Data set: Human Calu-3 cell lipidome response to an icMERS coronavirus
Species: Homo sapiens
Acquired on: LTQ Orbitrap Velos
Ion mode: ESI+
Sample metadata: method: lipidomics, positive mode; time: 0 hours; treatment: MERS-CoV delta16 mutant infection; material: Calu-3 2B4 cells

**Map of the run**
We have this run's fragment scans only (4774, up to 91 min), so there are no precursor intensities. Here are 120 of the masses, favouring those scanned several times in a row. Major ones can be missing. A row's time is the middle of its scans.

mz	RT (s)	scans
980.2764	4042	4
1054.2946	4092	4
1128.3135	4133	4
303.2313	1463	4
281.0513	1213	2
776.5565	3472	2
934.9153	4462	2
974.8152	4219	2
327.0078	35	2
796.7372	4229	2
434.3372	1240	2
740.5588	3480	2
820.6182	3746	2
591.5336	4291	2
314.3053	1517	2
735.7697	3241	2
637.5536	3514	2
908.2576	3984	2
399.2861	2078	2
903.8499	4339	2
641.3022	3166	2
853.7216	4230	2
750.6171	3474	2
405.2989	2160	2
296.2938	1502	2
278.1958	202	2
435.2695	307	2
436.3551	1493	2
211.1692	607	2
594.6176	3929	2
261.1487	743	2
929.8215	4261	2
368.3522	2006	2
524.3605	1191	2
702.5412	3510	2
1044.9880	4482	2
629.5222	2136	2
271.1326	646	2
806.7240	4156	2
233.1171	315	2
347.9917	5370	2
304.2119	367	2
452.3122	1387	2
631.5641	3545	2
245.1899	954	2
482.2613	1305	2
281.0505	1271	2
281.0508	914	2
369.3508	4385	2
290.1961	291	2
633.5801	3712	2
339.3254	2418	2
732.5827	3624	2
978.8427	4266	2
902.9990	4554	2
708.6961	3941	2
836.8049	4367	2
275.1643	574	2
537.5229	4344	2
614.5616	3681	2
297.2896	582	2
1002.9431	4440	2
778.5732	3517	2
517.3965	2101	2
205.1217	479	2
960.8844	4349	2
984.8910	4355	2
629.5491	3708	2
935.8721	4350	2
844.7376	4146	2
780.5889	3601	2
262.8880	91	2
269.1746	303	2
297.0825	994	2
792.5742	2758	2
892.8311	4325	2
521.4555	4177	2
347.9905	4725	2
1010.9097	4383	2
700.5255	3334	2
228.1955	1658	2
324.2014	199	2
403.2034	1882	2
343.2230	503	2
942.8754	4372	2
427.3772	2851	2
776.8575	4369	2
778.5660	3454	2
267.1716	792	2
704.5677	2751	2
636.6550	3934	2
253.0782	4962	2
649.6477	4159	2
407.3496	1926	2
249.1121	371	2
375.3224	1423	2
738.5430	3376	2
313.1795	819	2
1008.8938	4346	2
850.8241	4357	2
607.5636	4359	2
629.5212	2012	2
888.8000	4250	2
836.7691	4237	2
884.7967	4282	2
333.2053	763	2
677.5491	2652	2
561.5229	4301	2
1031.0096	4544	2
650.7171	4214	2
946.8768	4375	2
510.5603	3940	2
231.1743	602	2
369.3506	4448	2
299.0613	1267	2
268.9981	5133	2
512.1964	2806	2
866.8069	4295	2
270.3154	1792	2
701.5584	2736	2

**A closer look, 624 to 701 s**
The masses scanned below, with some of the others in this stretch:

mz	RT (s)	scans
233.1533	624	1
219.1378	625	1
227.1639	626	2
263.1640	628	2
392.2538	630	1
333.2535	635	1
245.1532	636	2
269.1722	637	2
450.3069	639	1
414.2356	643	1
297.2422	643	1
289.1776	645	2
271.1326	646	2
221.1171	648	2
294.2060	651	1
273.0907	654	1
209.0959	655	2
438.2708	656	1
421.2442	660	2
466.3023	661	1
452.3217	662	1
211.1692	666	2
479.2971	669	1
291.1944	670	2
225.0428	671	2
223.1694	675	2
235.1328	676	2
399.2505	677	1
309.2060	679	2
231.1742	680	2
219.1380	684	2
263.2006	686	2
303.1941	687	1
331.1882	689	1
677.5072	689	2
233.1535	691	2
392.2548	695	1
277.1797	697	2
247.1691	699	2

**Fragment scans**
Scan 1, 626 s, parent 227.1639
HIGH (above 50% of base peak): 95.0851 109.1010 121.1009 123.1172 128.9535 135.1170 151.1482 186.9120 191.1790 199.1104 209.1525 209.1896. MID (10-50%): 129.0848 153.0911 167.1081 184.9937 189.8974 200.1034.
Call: Ion formula probably C13H23O3+.

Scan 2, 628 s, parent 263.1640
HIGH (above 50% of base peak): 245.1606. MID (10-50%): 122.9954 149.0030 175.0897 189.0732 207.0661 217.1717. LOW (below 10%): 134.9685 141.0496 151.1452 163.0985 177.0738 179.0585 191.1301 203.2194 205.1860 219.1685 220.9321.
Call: Composition C16H23O3+; not identified further. This scan alone may not settle the call. Some main peaks are unassigned, so the spectrum may be mixed.

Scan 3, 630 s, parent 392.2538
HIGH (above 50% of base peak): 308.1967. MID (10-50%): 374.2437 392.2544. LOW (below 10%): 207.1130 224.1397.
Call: Ion C21H34N3O4+, likely [M+H]+ of C21H33N3O4; structure open. (p = 0.99). Likely class: Benzene and substituted derivatives.
Structure candidates for C21H33N3O4 [M+H]+, most likely first: CC(C)(C)C(=O)Nc1cc(NC(=O)C(C)(C)C)c(O)c(NC(=O)C(C)(C)C)c1 (in silico) 0.04 | CC(C)CC(=O)Nc1cc(NC(=O)CC(C)C)c(O)c(NC(=O)CC(C)C)c1 (in silico) 0.04 | CCCCC(=O)Nc1cc(NC(=O)CCCC)c(O)c(NC(=O)CCCC)c1 (in silico) 0.03 | not listed 0.89
Peaks: 207.1130 C11H15N2O2+ | 308.1967 C16H26N3O3+ | 374.2437 C21H32N3O3+ | 392.2544 C21H34N3O4+ precursor

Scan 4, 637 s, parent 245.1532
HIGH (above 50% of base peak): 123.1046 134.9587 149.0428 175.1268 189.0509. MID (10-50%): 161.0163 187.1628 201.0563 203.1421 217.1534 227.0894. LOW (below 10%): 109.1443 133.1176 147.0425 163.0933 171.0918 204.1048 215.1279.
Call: Composition C16H21O2+; not identified further. This scan alone may not settle the call. Some main peaks are unassigned, so the spectrum may be mixed.

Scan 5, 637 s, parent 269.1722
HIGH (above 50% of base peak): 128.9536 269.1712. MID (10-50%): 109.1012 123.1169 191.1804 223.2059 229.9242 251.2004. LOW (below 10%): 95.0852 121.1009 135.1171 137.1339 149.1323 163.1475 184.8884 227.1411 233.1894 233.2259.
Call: By mass alone: 163.1475 C12H19+.

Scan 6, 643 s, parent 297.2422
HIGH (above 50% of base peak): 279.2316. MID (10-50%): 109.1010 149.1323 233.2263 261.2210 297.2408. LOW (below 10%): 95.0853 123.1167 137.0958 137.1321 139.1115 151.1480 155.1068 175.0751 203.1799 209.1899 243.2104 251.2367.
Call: Ion C18H33O3+, likely [M+H]+ of C18H32O3; structure open. (p = 0.77).
Peaks: 95.0853 C7H11+ | 109.1010 C8H13+ | 123.1167 C9H15+ | 137.0958 C9H13O+ | 137.1321 C10H17+ | 139.1115 C9H15O+ | 149.1323 C11H17+ | 151.1480 C11H19+ | 155.1068 C9H15O2+ | 203.1799 C15H23+ | 209.1899 C14H25O+ | 233.2263 C17H29+ | 243.2104 C18H27+ | 251.2367 C17H31O+ | 261.2210 C18H29O+ | 279.2316 C18H31O2+ | 297.2408 C18H33O3+ precursor

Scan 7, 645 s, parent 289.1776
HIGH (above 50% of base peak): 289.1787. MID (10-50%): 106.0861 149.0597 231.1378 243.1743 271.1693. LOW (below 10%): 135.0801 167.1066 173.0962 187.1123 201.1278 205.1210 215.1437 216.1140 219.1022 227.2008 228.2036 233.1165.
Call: Ion formula probably C18H25O3+. (p = 0.76).
Peaks: 135.0801 C9H11O+ | 149.0597 C9H9O2+ | 167.1066 C10H15O2+ | 173.0962 C12H13O+ | 187.1123 C13H15O+ | 201.1278 C14H17O+ | 215.1437 C15H19O+ | 216.1140 C14H16O2+• | 219.1022 C13H15O3+ | 231.1378 C15H19O2+ | 233.1165 C14H17O3+ | 243.1743 C17H23O+ | 271.1693 C18H23O2+ | 289.1787 C18H25O3+ precursor

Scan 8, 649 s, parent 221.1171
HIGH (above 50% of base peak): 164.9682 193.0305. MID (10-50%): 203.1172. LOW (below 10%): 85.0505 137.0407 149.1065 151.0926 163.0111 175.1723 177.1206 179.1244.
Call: Composition C13H17O3+; not identified further. This scan alone may not settle the call. Some main peaks are unassigned, so the spectrum may be mixed.

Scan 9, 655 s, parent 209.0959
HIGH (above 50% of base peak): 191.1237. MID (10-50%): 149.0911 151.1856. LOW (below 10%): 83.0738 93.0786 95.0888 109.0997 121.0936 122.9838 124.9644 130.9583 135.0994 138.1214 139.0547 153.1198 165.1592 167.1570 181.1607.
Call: Composition C15H13O+; not identified further. This scan alone may not settle the call. Some main peaks are unassigned, so the spectrum may be mixed.

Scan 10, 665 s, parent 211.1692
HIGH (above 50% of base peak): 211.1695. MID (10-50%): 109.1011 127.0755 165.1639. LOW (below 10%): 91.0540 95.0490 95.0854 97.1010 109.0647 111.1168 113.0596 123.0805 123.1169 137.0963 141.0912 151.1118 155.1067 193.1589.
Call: Ion C13H23O2+, likely [M+H]+ of C13H22O2; structure open. (p = 0.99).
Structure candidates for C13H22O2 [M+H]+, most likely first: 2-heptyl-3,4-dimethyl-2H-furan-5-one, CCCCCCCC1OC(=O)C(C)=C1C 0.17 | 5-methyl-3-(5-methylheptyl)furan-2(5H)-one, CCC(C)CCCCC1=CC(C)OC1=O 0.04 | 3-nonylideneoxolan-2-one, CCCCCCCCC=C1CCOC1=O 0.03 | not listed 0.76
Peaks: 91.0540 C7H7+ | 95.0490 C6H7O+ | 95.0854 C7H11+ | 97.1010 C7H13+ | 109.0647 C7H9O+ | 109.1011 C8H13+ | 111.1168 C8H15+ | 113.0596 C6H9O2+ | 123.0805 C8H11O+ | 123.1169 C9H15+ | 127.0755 C7H11O2+ | 137.0963 C9H13O+ | 141.0912 C8H13O2+ | 151.1118 C10H15O+ | 155.1067 C9H15O2+ | 165.1639 C12H21+ | 193.1589 C13H21O+ | 211.1695 C13H23O2+ precursor

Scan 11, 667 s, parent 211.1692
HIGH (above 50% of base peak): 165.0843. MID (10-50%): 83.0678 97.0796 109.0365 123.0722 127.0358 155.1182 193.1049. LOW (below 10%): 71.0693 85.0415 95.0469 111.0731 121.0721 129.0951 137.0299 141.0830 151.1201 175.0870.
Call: Composition C13H23O2+; not identified further. This scan alone may not settle the call. Some main peaks are unassigned, so the spectrum may be mixed.

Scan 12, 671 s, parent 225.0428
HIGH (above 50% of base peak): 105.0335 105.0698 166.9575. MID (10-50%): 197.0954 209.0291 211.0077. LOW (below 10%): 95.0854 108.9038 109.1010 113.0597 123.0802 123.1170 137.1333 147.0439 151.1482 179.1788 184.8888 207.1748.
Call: By mass alone: 113.0597 C6H9O2+, 105.0698 C8H9+.

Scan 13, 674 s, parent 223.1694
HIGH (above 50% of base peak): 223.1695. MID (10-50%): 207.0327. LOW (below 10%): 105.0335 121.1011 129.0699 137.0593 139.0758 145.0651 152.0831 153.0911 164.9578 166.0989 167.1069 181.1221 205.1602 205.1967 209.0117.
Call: Ion formula probably C14H23O2+.

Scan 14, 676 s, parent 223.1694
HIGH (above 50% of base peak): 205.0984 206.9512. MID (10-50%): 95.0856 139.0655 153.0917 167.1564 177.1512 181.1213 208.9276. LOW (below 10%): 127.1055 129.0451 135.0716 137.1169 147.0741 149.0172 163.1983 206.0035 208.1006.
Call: Reads as siloxane background ion. This scan alone may not settle the call. (p = 0.93)

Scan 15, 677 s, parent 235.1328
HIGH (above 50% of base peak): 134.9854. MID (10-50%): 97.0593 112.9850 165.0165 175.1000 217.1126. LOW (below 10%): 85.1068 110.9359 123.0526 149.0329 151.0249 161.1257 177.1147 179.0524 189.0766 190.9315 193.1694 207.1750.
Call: Composition C14H19O3+; not identified further. This scan alone may not settle the call. Some main peaks are unassigned, so the spectrum may be mixed.

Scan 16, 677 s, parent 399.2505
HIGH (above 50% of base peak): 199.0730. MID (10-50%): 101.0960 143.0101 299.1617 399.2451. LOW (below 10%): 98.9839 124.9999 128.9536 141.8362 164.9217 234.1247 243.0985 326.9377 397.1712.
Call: Formula C18H39O7P, ion [M+H]+. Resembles Tri(butoxyethyl)phosphate (CCCCOCCOP(=O)(OCCOCCCC)OCCOCCCC) but not peak for peak; possibly an isomer.
Peaks: 124.9999 C2H6O4P+ | 143.0101 C2H8O5P+ | 199.0730 C6H16O5P+ | 243.0985 C8H20O6P+ | 299.1617 C12H28O6P+

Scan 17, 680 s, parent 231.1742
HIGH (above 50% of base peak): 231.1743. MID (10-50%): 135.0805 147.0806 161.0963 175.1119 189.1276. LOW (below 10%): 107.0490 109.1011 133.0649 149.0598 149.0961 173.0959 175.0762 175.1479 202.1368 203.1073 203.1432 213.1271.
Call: Composition C16H23O+; not identified further. (p = 0.99).
Peaks: 107.0490 C7H7O+ | 109.1011 C8H13+ | 133.0649 C9H9O+ | 135.0805 C9H11O+ | 147.0806 C10H11O+ | 149.0961 C10H13O+ | 161.0963 C11H13O+ | 173.0959 C12H13O+ | 175.1119 C12H15O+ | 189.1276 C13H17O+ | 203.1432 C14H19O+ | 231.1743 C16H23O+ precursor

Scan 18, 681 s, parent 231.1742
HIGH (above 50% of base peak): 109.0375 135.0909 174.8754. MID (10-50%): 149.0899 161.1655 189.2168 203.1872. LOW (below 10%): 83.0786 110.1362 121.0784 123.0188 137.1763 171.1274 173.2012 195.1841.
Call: Composition C16H23O+; not identified further. This scan alone may not settle the call. Some main peaks are unassigned, so the spectrum may be mixed.

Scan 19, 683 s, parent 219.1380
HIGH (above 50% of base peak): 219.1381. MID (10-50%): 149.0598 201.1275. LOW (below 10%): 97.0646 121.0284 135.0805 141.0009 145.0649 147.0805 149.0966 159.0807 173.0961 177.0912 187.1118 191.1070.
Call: Composition C14H19O2+; not identified further. (p = 1.00).
Peaks: 97.0646 C6H9O+ | 121.0284 C7H5O2+ | 135.0805 C9H11O+ | 145.0649 C10H9O+ | 149.0598 C9H9O2+ | 159.0807 C11H11O+ | 173.0961 C12H13O+ | 177.0912 C11H13O2+ | 191.1070 C12H15O2+ | 201.1275 C14H17O+ | 219.1381 C14H19O2+ precursor

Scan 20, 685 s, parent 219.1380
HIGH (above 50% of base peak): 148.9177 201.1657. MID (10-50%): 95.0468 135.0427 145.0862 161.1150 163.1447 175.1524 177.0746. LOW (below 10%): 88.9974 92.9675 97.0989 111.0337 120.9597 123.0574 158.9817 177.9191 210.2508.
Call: Composition C14H19O2+; not identified further. This scan alone may not settle the call. Some main peaks are unassigned, so the spectrum may be mixed.

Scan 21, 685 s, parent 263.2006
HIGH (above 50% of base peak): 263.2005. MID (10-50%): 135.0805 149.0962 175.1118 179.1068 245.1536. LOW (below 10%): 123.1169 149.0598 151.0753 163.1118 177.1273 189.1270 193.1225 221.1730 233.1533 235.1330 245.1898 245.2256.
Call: Ion formula probably C17H27O2+. (p = 0.89).
Peaks: 123.1169 C9H15+ | 135.0805 C9H11O+ | 149.0598 C9H9O2+ | 149.0962 C10H13O+ | 151.0753 C9H11O2+ | 163.1118 C11H15O+ | 175.1118 C12H15O+ | 177.1273 C12H17O+ | 179.1068 C11H15O2+ | 189.1270 C13H17O+ | 193.1225 C12H17O2+ | 233.1533 C15H21O2+ | 245.1898 C17H25O+ | 263.2005 C17H27O2+ precursor

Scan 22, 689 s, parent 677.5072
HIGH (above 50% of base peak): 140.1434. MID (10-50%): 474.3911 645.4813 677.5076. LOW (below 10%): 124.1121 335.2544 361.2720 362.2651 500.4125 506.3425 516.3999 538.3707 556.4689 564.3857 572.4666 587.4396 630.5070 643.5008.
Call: Ranked ion formulas (unconfirmed): C37H70N2NaO7+, score 0.10. Mass differences fit CH4O to 645.4813. By mass alone: 140.1434 C9H18N+.

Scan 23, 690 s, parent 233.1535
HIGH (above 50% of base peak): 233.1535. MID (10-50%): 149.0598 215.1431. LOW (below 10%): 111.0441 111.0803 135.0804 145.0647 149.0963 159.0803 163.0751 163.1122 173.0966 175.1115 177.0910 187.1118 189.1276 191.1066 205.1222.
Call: Ion C15H21O2+, likely [M+H]+ of C15H20O2; structure open. (p = 0.88).
Peaks: 111.0441 C6H7O2+ | 111.0803 C7H11O+ | 135.0804 C9H11O+ | 145.0647 C10H9O+ | 149.0598 C9H9O2+ | 149.0963 C10H13O+ | 159.0803 C11H11O+ | 163.0751 C10H11O2+ | 163.1122 C11H15O+ | 173.0966 C12H13O+ | 175.1115 C12H15O+ | 177.0910 C11H13O2+ | 187.1118 C13H15O+ | 189.1276 C13H17O+ | 191.1066 C12H15O2+ | 205.1222 C13H17O2+ | 215.1431 C15H19O+ | 233.1535 C15H21O2+ precursor

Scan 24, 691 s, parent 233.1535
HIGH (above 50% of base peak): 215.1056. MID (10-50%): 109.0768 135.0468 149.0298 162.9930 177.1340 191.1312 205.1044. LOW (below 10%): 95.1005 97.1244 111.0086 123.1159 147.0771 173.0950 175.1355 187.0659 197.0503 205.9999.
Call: Composition C15H21O2+; not identified further. This scan alone may not settle the call. Some main peaks are unassigned, so the spectrum may be mixed.

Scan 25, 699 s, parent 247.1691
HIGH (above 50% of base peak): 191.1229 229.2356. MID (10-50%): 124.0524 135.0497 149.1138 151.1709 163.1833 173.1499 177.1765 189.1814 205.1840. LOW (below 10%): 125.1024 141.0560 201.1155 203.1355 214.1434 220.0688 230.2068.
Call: Composition C16H23O2+; not identified further. This scan alone may not settle the call. Some main peaks are unassigned, so the spectrum may be mixed.

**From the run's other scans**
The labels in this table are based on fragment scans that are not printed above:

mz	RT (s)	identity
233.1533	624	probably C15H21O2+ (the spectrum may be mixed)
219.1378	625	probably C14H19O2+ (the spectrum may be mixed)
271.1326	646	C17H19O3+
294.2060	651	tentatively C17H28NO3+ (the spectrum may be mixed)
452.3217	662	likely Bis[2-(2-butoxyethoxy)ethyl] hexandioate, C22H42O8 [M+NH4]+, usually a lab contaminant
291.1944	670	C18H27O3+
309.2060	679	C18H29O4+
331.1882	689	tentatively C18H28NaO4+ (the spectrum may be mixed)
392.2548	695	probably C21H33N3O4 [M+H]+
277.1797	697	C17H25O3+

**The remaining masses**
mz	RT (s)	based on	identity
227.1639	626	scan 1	tentatively C13H23O3+
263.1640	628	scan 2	probably C16H23O3+ (the spectrum may be mixed)
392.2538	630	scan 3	probably C21H33N3O4 [M+H]+
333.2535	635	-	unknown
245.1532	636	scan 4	probably C16H21O2+ (the spectrum may be mixed)
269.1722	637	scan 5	unknown
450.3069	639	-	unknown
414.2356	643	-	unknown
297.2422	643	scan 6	probably C18H32O3 [M+H]+
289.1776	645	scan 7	tentatively C18H25O3+
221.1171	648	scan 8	probably C13H17O3+ (the spectrum may be mixed)
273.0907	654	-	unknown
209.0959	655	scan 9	probably C15H13O+ (the spectrum may be mixed)
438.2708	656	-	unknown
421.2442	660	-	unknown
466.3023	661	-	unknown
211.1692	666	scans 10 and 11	probably C13H22O2 [M+H]+
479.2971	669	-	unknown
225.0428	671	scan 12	unknown
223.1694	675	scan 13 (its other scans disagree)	tentatively C14H23O2+
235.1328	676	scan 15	probably C14H19O3+ (the spectrum may be mixed)
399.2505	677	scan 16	tentatively Tri(butoxyethyl)phosphate or an isomer, C18H39O7P [M+H]+, usually a lab contaminant
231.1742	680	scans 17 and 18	C16H23O+
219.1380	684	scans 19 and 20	C14H19O2+
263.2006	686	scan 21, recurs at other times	tentatively C17H27O2+ (perhaps background, or a peak's tail)
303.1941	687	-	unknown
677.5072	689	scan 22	unknown
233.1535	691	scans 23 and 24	probably C15H20O2 [M+H]+
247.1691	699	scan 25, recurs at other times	probably C16H23O2+ (the spectrum may be mixed) (perhaps background, or a peak's tail)